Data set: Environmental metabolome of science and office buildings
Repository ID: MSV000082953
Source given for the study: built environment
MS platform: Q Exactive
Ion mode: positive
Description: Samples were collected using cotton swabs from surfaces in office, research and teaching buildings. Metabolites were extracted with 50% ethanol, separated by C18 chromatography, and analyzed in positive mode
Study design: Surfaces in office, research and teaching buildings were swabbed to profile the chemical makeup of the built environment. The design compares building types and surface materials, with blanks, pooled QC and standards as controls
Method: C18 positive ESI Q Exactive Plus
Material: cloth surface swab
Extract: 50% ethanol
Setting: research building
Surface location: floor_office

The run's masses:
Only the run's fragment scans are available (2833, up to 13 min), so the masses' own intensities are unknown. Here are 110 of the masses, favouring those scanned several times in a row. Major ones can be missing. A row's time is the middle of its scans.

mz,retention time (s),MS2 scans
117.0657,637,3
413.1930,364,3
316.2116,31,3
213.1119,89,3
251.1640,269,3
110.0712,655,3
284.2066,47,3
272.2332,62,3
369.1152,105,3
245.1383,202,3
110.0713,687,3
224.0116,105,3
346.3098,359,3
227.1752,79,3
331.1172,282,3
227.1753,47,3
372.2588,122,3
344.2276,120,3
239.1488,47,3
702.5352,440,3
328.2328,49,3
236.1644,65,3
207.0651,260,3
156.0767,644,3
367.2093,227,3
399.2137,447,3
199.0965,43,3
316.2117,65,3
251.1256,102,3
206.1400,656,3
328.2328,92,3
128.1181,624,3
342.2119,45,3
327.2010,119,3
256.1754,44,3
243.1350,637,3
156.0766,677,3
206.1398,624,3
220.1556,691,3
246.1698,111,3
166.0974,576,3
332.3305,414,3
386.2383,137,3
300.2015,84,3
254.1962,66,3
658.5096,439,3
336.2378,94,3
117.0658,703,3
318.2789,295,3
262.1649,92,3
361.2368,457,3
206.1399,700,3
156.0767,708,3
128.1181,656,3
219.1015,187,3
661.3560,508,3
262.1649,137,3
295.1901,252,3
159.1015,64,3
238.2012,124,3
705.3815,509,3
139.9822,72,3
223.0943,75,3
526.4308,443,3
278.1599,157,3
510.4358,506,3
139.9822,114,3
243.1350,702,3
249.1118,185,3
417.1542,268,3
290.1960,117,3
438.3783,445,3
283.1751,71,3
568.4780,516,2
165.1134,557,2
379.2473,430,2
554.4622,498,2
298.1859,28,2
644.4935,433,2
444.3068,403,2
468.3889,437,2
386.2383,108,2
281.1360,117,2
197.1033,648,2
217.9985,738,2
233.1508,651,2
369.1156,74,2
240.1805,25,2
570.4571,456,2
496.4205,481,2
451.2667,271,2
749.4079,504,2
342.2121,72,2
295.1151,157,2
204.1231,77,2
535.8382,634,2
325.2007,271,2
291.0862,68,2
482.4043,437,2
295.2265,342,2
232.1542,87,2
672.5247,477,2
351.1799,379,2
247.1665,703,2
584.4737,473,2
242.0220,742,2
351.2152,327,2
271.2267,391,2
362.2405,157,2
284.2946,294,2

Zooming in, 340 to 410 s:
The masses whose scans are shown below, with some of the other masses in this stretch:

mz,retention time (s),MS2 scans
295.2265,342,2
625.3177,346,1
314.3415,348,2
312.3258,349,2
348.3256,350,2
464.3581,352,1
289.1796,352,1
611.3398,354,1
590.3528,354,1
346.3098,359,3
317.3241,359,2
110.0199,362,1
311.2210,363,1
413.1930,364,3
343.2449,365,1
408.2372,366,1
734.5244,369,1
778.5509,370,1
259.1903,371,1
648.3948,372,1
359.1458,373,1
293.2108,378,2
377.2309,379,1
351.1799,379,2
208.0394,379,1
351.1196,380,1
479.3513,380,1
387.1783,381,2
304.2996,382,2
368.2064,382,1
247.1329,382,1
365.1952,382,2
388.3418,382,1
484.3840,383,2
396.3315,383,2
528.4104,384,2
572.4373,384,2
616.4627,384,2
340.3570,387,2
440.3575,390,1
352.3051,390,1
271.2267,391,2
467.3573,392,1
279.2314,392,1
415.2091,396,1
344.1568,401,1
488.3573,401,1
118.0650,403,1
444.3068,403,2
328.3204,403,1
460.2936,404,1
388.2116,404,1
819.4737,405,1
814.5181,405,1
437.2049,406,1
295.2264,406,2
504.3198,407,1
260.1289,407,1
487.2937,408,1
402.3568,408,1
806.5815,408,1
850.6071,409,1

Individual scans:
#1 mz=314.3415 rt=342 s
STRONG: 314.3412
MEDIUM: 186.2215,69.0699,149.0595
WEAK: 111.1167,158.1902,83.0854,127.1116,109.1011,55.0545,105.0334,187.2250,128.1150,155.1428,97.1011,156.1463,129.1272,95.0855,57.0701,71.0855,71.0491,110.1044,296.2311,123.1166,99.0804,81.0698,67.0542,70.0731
Ion formula probably C20H44NO+.
Peak formulas, by exact mass:
55.0545 C4H7+
57.0701 C4H9+
69.0699 C5H9+
83.0854 C6H11+
95.0855 C7H11+
97.1011 C7H13+
109.1011 C8H13+
111.1167 C8H15+
127.1116 C8H15O+
129.1272 C8H17O+
155.1428 C10H19O+
158.1902 C10H24N+
186.2215 C12H28N+
314.3412 C20H44NO+ precursor

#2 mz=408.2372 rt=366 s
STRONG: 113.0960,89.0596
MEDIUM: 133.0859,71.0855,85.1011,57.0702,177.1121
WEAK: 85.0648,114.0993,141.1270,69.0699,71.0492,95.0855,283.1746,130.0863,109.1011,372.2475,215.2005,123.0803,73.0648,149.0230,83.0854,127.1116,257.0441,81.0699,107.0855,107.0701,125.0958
Ion formula probably C22H34NO6+.
Peak formulas, by exact mass:
57.0702 C4H9+
71.0855 C5H11+
85.0648 C5H9O+
85.1011 C6H13+
113.0960 C7H13O+

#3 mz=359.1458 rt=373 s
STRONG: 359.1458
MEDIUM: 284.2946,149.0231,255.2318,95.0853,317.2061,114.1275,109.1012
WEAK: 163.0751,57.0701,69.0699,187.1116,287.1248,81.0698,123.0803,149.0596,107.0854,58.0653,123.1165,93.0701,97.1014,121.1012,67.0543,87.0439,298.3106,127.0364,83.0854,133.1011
By mass alone: 133.1011 C10H13+, 123.1165 C9H15+, 123.0803 C8H11O+, 121.1012 C9H13+, 114.1275 C7H16N+, 109.1012 C8H13+, 107.0854 C8H11+, 97.1014 C7H13+, 95.0853 C7H11+, 93.0701 C7H9+, 87.0439 C4H7O2+, 83.0854 C6H11+, 81.0698 C6H9+, 69.0699 C5H9+, 67.0543 C5H7+, 58.0653 C3H8N+, 57.0701 C4H9+. Formula: undetermined. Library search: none.

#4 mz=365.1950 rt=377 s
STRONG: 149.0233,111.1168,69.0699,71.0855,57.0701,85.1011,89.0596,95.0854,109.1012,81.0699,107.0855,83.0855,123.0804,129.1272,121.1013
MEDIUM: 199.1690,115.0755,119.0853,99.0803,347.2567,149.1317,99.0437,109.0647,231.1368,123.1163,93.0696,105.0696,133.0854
Ion formula probably C20H29O6+.
Peak formulas, by exact mass:
57.0701 C4H9+
69.0699 C5H9+
71.0855 C5H11+
81.0699 C6H9+
83.0855 C6H11+
85.1011 C6H13+
89.0596 C4H9O2+
93.0696 C7H9+
95.0854 C7H11+
99.0437 C5H7O2+
99.0803 C6H11O+
105.0696 C8H9+
107.0855 C8H11+
109.0647 C7H9O+
109.1012 C8H13+
111.1168 C8H15+
115.0755 C6H11O2+
119.0853 C9H11+
121.1013 C9H13+
123.0804 C8H11O+
123.1163 C9H15+
129.1272 C8H17O+
133.0854 C6H13O3+
149.0233 C8H5O3+
149.1317 C11H17+
199.1690 C12H23O2+

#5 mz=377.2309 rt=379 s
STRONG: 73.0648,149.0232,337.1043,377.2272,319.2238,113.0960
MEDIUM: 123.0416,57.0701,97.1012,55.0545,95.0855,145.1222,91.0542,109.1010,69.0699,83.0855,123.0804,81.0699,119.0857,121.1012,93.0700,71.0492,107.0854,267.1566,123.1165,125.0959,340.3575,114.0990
Ion formula probably C20H34NaO5+. A better scan would help confirm this.
Peak formulas, by exact mass:
55.0545 C4H7+
57.0701 C4H9+
69.0699 C5H9+
71.0492 C4H7O+
73.0648 C4H9O+
81.0699 C6H9+
83.0855 C6H11+
91.0542 C7H7+
93.0700 C7H9+
95.0855 C7H11+
97.1012 C7H13+
107.0854 C8H11+
109.1010 C8H13+
113.0960 C7H13O+
119.0857 C9H11+
121.1012 C9H13+
123.0416 C5H8NaO2+
123.0804 C8H11O+
123.1165 C9H15+
125.0959 C8H13O+
145.1222 C8H17O2+
149.0232 C8H5O3+
267.1566 C13H24NaO4+
319.2238 C18H32NaO3+ loss of C2H2O2
377.2272 C20H34NaO5+ precursor

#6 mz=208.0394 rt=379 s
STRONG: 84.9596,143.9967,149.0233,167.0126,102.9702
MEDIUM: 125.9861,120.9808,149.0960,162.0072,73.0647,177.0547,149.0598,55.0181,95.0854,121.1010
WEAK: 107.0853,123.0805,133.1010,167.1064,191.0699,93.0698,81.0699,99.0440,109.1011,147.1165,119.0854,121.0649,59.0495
Probably not a sample metabolite as such: calcium adduct ion, CaC7H10N3O2+.

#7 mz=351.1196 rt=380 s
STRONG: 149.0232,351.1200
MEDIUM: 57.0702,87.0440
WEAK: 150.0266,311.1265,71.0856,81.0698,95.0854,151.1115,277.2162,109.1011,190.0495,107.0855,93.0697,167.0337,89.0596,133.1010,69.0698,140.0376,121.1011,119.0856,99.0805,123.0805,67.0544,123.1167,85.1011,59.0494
C19H20NaO5+; most likely C19H20O5 as [M+Na]+. No structure assigned. A better scan would help confirm this.
Peak formulas, by exact mass:
57.0702 C4H9+
87.0440 C4H7O2+
149.0232 C8H5O3+
351.1200 C19H20NaO5+ precursor

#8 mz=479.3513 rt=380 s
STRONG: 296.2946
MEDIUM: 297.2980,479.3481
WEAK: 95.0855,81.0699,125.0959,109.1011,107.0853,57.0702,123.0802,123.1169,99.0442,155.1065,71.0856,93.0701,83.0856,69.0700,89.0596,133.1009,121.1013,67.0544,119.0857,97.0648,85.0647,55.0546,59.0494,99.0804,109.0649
Ion formula probably C24H51N2O5S+.
Structure candidates for C24H50N2O5S [M+H]+, most likely first:
CCCCCCCCCCCCCCCC(=O)NCCC[N+](C)(C)CC(O)CS(=O)(=O)[O-] (0.44)
none of these (0.56)
Peak formulas, by exact mass:
95.0855 C7H11+
296.2946 C19H38NO+
479.3481 C24H51N2O5S+ precursor

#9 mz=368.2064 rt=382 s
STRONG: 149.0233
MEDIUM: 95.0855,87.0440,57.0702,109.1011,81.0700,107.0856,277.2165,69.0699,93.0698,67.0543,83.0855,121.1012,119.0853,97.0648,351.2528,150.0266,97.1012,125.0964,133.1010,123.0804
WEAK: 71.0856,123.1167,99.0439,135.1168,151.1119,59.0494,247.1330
C19H30NO6+; most likely C19H26O6 as [M+NH4]+. No structure assigned.
Peak formulas, by exact mass:
57.0702 C4H9+
67.0543 C5H7+
69.0699 C5H9+
71.0856 C5H11+
81.0700 C6H9+
83.0855 C6H11+
87.0440 C4H7O2+
93.0698 C7H9+
95.0855 C7H11+
97.0648 C6H9O+
97.1012 C7H13+
99.0439 C5H7O2+
107.0856 C8H11+
109.1011 C8H13+
119.0853 C9H11+
121.1012 C9H13+
123.0804 C8H11O+
123.1167 C9H15+
125.0964 C8H13O+
133.1010 C10H13+
135.1168 C10H15+
149.0233 C8H5O3+
151.1119 C10H15O+
277.2165 C18H29O2+ loss of CHNO4

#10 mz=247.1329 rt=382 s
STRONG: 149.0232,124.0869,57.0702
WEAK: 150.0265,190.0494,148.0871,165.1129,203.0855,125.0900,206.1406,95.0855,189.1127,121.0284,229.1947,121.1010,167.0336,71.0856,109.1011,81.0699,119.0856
Ion formula probably C15H19O3+.
Peak formulas, by exact mass:
57.0702 C4H9+
149.0232 C8H5O3+ loss of C7H14

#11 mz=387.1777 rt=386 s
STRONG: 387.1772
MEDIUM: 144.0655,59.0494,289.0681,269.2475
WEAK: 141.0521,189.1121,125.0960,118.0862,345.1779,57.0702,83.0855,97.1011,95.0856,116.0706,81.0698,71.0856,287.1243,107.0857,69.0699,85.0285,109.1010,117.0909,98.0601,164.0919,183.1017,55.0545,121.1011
Ion formula probably C20H28NaO6+.
Peak formulas, by exact mass:
55.0545 C4H7+
57.0702 C4H9+
59.0494 C3H7O+
69.0699 C5H9+
71.0856 C5H11+
81.0698 C6H9+
83.0855 C6H11+
85.0285 C4H5O2+
95.0856 C7H11+
97.1011 C7H13+
107.0857 C8H11+
109.1010 C8H13+
117.0909 C6H13O2+
121.1011 C9H13+
125.0960 C8H13O+
141.0521 C5H10NaO3+
183.1017 C10H15O3+
189.1121 C9H17O4+
287.1243 C15H20NaO4+
289.0681 C13H14NaO6+ loss of C7H14
387.1772 C20H28NaO6+ precursor

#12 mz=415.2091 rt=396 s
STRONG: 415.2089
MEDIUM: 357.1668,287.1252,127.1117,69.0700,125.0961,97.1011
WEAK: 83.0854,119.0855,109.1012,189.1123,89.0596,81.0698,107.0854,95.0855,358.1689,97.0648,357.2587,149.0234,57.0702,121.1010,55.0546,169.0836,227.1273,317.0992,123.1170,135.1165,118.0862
C22H32NaO6+; most likely C22H32O6 as [M+Na]+. No structure assigned.
Peak formulas, by exact mass:
55.0546 C4H7+
57.0702 C4H9+
69.0700 C5H9+
81.0698 C6H9+
83.0854 C6H11+
95.0855 C7H11+
97.0648 C6H9O+
97.1011 C7H13+
107.0854 C8H11+
109.1012 C8H13+
119.0855 C9H11+
121.1010 C9H13+
123.1170 C9H15+
125.0961 C8H13O+
127.1117 C8H15O+
135.1165 C10H15+
149.0234 C8H5O3+
169.0836 C7H14NaO3+
189.1123 C9H17O4+
227.1273 C12H19O4+
287.1252 C15H20NaO4+
317.0992 C15H18NaO6+ loss of C7H14
357.1668 C19H26NaO5+ loss of C3H6O
415.2089 C22H32NaO6+ precursor

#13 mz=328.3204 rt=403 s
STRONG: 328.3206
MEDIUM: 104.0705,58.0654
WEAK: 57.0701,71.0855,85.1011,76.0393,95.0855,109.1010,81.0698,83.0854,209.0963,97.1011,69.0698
Likely carboxymethyl-hexadecyl-dimethylazanium, CCCCCCCCCCCCCCCC[N+](C)(C)CC(=O)[O-] or a close isomer (C20H41NO2, [M+H]+). Class: Carboxylic acids and derivatives.
Peak formulas, by exact mass:
57.0701 C4H9+
58.0654 C3H8N+
71.0855 C5H11+
76.0393 C2H6NO2+
81.0698 C6H9+
83.0854 C6H11+
85.1011 C6H13+
95.0855 C7H11+
104.0705 C4H10NO2+
109.1010 C8H13+
328.3206 C20H42NO2+ precursor

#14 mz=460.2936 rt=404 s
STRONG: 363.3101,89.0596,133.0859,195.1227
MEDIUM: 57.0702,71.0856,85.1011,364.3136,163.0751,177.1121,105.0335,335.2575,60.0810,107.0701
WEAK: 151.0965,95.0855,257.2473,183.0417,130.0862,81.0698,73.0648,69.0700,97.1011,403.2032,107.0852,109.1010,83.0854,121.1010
Tentatively CCCCCCCCCCCCOCCOCCOCCOCCOS(=O)(=O)O or a related isomer (C20H42O8S, [M+NH4]+).
Peak formulas, by exact mass:
57.0702 C4H9+
71.0856 C5H11+
85.1011 C6H13+
89.0596 C4H9O2+
95.0855 C7H11+
105.0335 C7H5O+
107.0701 C4H11O3+
133.0859 C6H13O3+
151.0965 C6H15O4+
163.0751 C10H11O2+
177.1121 C8H17O4+
195.1227 C8H19O5+
257.2473 C16H33O2+
363.3101 C20H43O5+ loss of H3NO3S

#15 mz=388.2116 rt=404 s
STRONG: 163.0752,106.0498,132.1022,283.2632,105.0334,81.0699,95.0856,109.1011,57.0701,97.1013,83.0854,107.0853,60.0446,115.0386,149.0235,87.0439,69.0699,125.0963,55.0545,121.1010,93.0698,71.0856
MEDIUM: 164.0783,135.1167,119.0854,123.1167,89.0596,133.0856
The ion is C22H30NO5+. A better scan would help confirm this.
Peak formulas, by exact mass:
55.0545 C4H7+
57.0701 C4H9+
69.0699 C5H9+
71.0856 C5H11+
81.0699 C6H9+
83.0854 C6H11+
87.0439 C4H7O2+
93.0698 C7H9+
95.0856 C7H11+
97.1013 C7H13+
105.0334 C7H5O+
107.0853 C8H11+
109.1011 C8H13+
115.0386 C5H7O3+
119.0854 C9H11+
121.1010 C9H13+
123.1167 C9H15+
125.0963 C8H13O+
135.1167 C10H15+
149.0235 C8H5O3+
163.0752 C10H11O2+

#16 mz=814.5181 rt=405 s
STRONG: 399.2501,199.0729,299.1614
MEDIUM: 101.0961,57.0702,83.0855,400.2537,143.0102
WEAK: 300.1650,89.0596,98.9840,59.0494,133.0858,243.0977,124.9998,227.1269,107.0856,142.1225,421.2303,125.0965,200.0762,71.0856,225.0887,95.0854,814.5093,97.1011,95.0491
Tentatively Tri(butoxyethyl)phosphate, CCCCOCCOP(=O)(OCCOCCCC)OCCOCCCC (C18H39O7P, [2M+NH4]+). Another ion of the same compound would help confirm this.
Peak formulas, by exact mass:
57.0702 C4H9+
83.0855 C6H11+
101.0961 C6H13O+
143.0102 C2H8O5P+
199.0729 C6H16O5P+
299.1614 C12H28O6P+
399.2501 C18H40O7P+

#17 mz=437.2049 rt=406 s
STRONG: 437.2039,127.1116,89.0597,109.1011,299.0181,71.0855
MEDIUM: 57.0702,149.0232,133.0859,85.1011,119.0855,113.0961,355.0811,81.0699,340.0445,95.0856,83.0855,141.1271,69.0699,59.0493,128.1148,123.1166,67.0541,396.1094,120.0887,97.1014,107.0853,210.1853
By mass alone: 141.1271 C9H17O+, 133.0859 C6H13O3+, 127.1116 C8H15O+, 123.1166 C9H15+, 119.0855 C9H11+, 113.0961 C7H13O+, 109.1011 C8H13+, 107.0853 C8H11+, 97.1014 C7H13+, 95.0856 C7H11+, 89.0597 C4H9O2+, 85.1011 C6H13+, 83.0855 C6H11+, 81.0699 C6H9+, 71.0855 C5H11+, 69.0699 C5H9+, 67.0541 C5H7+, 59.0493 C3H7O+, 57.0702 C4H9+. Commonly read as 133.0859 (polyethylene glycol unit), 89.0597 (polyethylene glycol unit), though other structures fit. Formula: undetermined. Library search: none.

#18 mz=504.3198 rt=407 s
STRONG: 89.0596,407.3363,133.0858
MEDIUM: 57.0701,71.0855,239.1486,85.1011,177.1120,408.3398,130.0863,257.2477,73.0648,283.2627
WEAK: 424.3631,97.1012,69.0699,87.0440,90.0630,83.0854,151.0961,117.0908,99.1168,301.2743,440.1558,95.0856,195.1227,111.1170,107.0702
Likely C12-alkyl-5-ethoxy-sulfate, CCCCCCCCCCCCOCCOCCOCCOCCOCCOS(=O)(=O)O or a close isomer (C22H46O9S, [M+NH4]+). Class: Organic sulfuric acids and derivatives.
Peak formulas, by exact mass:
57.0701 C4H9+
69.0699 C5H9+
71.0855 C5H11+
73.0648 C4H9O+
85.1011 C6H13+
89.0596 C4H9O2+
97.1012 C7H13+
133.0858 C6H13O3+
177.1120 C8H17O4+
239.1486 C10H23O6+
257.2477 C16H33O2+
407.3363 C22H47O6+ loss of H3NO3S

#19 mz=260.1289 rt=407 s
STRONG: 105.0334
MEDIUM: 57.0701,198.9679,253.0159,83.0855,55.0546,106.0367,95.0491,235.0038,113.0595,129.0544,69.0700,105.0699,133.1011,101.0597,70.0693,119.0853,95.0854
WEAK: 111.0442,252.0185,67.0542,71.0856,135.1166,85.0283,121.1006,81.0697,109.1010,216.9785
Ion formula probably C15H18NO3+.
Peak formulas, by exact mass:
55.0546 C4H7+
57.0701 C4H9+
67.0542 C5H7+
69.0700 C5H9+
71.0856 C5H11+
81.0697 C6H9+
83.0855 C6H11+
85.0283 C4H5O2+
95.0491 C6H7O+
95.0854 C7H11+
101.0597 C5H9O2+
105.0334 C7H5O+
105.0699 C8H9+
109.1010 C8H13+
111.0442 C6H7O2+
113.0595 C6H9O2+
119.0853 C9H11+
121.1006 C9H13+
129.0544 C6H9O3+
133.1011 C10H13+
135.1166 C10H15+

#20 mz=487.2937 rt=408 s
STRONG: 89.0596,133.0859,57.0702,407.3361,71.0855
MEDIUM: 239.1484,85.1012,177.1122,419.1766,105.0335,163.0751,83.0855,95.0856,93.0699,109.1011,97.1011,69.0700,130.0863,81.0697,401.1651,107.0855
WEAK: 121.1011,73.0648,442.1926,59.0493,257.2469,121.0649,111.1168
Elutes with scan 18, and together they fit one molecule, C22H46O9S, as [M+NH4]+ there and [M+H]+ here. Tentatively C12-alkyl-5-ethoxy-sulfate, CCCCCCCCCCCCOCCOCCOCCOCCOCCOS(=O)(=O)O or a related isomer (C22H46O9S, [M+H]+).
Peak formulas, by exact mass:
57.0702 C4H9+
59.0493 C3H7O+
69.0700 C5H9+
71.0855 C5H11+
73.0648 C4H9O+
81.0697 C6H9+
83.0855 C6H11+
85.1012 C6H13+
89.0596 C4H9O2+
93.0699 C7H9+
95.0856 C7H11+
97.1011 C7H13+
105.0335 C7H5O+
107.0855 C8H11+
109.1011 C8H13+
111.1168 C8H15+
121.0649 C8H9O+
121.1011 C9H13+
133.0859 C6H13O3+
163.0751 C10H11O2+
177.1122 C8H17O4+
239.1484 C10H23O6+
257.2469 C16H33O2+
407.3361 C22H47O6+ loss of SO3

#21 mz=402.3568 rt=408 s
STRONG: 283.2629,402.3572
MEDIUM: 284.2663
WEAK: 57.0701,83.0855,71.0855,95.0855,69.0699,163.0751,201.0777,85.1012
Tentatively 2-hexadecanoyloxyethyl-bis(2-hydroxyethyl)-methylazanium, CCCCCCCCCCCCCCCC(=O)OCC[N+](C)(CCO)CCO or a related isomer (C23H48NO4, [M]+).
Peak formulas, by exact mass:
283.2629 C18H35O2+
402.3572 C23H48NO4+ precursor

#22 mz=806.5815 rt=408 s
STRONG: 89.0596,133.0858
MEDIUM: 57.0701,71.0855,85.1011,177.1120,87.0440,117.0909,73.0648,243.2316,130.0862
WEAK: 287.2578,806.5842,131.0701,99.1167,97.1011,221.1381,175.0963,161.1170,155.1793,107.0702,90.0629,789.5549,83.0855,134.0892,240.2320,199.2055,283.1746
Tentatively CCCCCCCCCCCOCCOCCOCCOCCOCCOCCOCCOCCOCCOCCOCCOCCOCCOCCO or a related isomer (C39H80O15, [M+NH4]+). Class: Organooxygen compounds.
Structure candidates for C39H80O15 [M+NH4]+, most likely first:
CCCCCCCCCCCOCCOCCOCCOCCOCCOCCOCCOCCOCCOCCOCCOCCOCCOCCO (0.38)
none of these (0.62)
Peak formulas, by exact mass:
57.0701 C4H9+
71.0855 C5H11+
73.0648 C4H9O+
85.1011 C6H13+
87.0440 C4H7O2+
89.0596 C4H9O2+
117.0909 C6H13O2+
131.0701 C6H11O3+
133.0858 C6H13O3+
177.1120 C8H17O4+
243.2316 C15H31O2+
287.2578 C17H35O3+
806.5842 C39H84NO15+ precursor

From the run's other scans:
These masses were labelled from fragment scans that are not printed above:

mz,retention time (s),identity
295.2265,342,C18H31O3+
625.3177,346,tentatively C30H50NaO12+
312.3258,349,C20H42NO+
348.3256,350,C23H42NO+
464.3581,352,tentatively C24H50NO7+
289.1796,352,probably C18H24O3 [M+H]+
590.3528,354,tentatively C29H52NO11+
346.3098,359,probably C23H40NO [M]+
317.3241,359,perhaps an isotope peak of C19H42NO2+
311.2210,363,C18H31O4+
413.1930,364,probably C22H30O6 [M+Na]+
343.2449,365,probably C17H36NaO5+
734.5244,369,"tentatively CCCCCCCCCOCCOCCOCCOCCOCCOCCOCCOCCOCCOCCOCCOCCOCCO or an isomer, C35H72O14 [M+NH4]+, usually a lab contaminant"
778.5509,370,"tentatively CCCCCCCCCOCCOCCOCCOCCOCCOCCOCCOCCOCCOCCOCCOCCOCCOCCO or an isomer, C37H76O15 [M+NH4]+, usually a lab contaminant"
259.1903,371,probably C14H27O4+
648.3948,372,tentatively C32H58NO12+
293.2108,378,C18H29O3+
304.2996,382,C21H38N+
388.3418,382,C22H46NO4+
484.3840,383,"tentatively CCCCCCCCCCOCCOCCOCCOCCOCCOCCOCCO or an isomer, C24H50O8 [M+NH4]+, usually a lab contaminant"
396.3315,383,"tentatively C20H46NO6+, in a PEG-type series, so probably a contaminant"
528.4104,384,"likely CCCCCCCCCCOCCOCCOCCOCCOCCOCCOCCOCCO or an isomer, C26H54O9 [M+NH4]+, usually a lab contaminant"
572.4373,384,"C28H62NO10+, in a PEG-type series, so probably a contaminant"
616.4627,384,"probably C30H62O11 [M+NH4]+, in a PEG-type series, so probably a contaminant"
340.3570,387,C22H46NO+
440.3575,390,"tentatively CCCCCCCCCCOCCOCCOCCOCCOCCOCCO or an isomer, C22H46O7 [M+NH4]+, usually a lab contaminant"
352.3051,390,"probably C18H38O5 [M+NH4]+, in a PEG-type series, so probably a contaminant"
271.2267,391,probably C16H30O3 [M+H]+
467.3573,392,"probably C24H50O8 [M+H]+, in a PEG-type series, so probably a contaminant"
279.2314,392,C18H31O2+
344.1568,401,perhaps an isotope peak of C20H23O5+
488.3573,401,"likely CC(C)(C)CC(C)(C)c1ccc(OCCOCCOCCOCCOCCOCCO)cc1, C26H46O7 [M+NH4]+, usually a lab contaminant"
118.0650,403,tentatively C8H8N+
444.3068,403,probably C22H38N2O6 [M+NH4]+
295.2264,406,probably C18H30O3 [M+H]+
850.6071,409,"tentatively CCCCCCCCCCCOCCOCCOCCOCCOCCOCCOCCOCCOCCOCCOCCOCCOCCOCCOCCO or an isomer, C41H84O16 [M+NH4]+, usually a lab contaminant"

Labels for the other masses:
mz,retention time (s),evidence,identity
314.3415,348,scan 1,tentatively C20H44NO+
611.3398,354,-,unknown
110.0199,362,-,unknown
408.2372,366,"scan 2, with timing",probably [M+NH4]+ of the molecule that gives 413.1930 (C22H30O6)
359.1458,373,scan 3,unknown
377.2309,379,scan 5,tentatively C20H34NaO5+
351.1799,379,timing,probably [M+H]+ of the molecule that gives 368.2064 (C19H26O6)
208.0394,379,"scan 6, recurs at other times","probably a calcium adduct ion (perhaps background, or a peak's tail)"
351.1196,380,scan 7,probably C19H20O5 [M+Na]+
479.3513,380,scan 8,tentatively C24H51N2O5S+
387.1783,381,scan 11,tentatively C20H28NaO6+
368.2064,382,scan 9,probably C19H26O6 [M+NH4]+
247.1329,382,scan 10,tentatively C15H19O3+
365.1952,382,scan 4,tentatively C20H29O6+
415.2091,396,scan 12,probably C22H32O6 [M+Na]+
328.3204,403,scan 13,"likely carboxymethyl-hexadecyl-dimethylazanium or an isomer, C20H41NO2 [M+H]+, usually a lab contaminant"
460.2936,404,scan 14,"tentatively CCCCCCCCCCCCOCCOCCOCCOCCOS(=O)(=O)O or an isomer, C20H42O8S [M+NH4]+, usually a lab contaminant"
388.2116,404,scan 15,probably C22H30NO5+
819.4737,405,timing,"probably [2M+Na]+ of the molecule that gives 814.5181 (tentatively Tri(butoxyethyl)phosphate), usually a lab contaminant"
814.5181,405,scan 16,"tentatively Tri(butoxyethyl)phosphate, C18H39O7P [2M+NH4]+, usually a lab contaminant"
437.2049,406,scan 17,unknown
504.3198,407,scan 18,"likely C12-alkyl-5-ethoxy-sulfate or an isomer, C22H46O9S [M+NH4]+, usually a lab contaminant"
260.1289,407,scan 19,tentatively C15H18NO3+
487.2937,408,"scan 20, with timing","probably [M+H]+ of the molecule that gives 504.3198 (likely C12-alkyl-5-ethoxy-sulfate or an isomer), usually a lab contaminant"
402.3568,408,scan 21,"tentatively 2-hexadecanoyloxyethyl-bis(2-hydroxyethyl)-methylazanium or an isomer, C23H48NO4 [M]+, usually a lab contaminant"
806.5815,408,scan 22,"tentatively CCCCCCCCCCCOCCOCCOCCOCCOCCOCCOCCOCCOCCOCCOCCOCCOCCOCCO or an isomer, C39H80O15 [M+NH4]+, usually a lab contaminant"

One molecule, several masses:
- At 364 s, 2 masses probably come from one molecule, C22H30O6: 413.1930 [M+Na]+ and 408.2372 [M+NH4]+.
- At 382 s, 2 masses probably come from one molecule, C19H26O6: 368.2064 [M+NH4]+ and 351.1799 [M+H]+.
- At 405 s, 2 masses probably come from one molecule, tentatively Tri(butoxyethyl)phosphate (C18H39O7P), usually a lab contaminant: 814.5181 [2M+NH4]+ and 819.4737 [2M+Na]+.
- At 407 s, 2 masses probably come from one molecule, likely C12-alkyl-5-ethoxy-sulfate or an isomer (C22H46O9S), usually a lab contaminant: 504.3198 [M+NH4]+ and 487.2937 [M+H]+.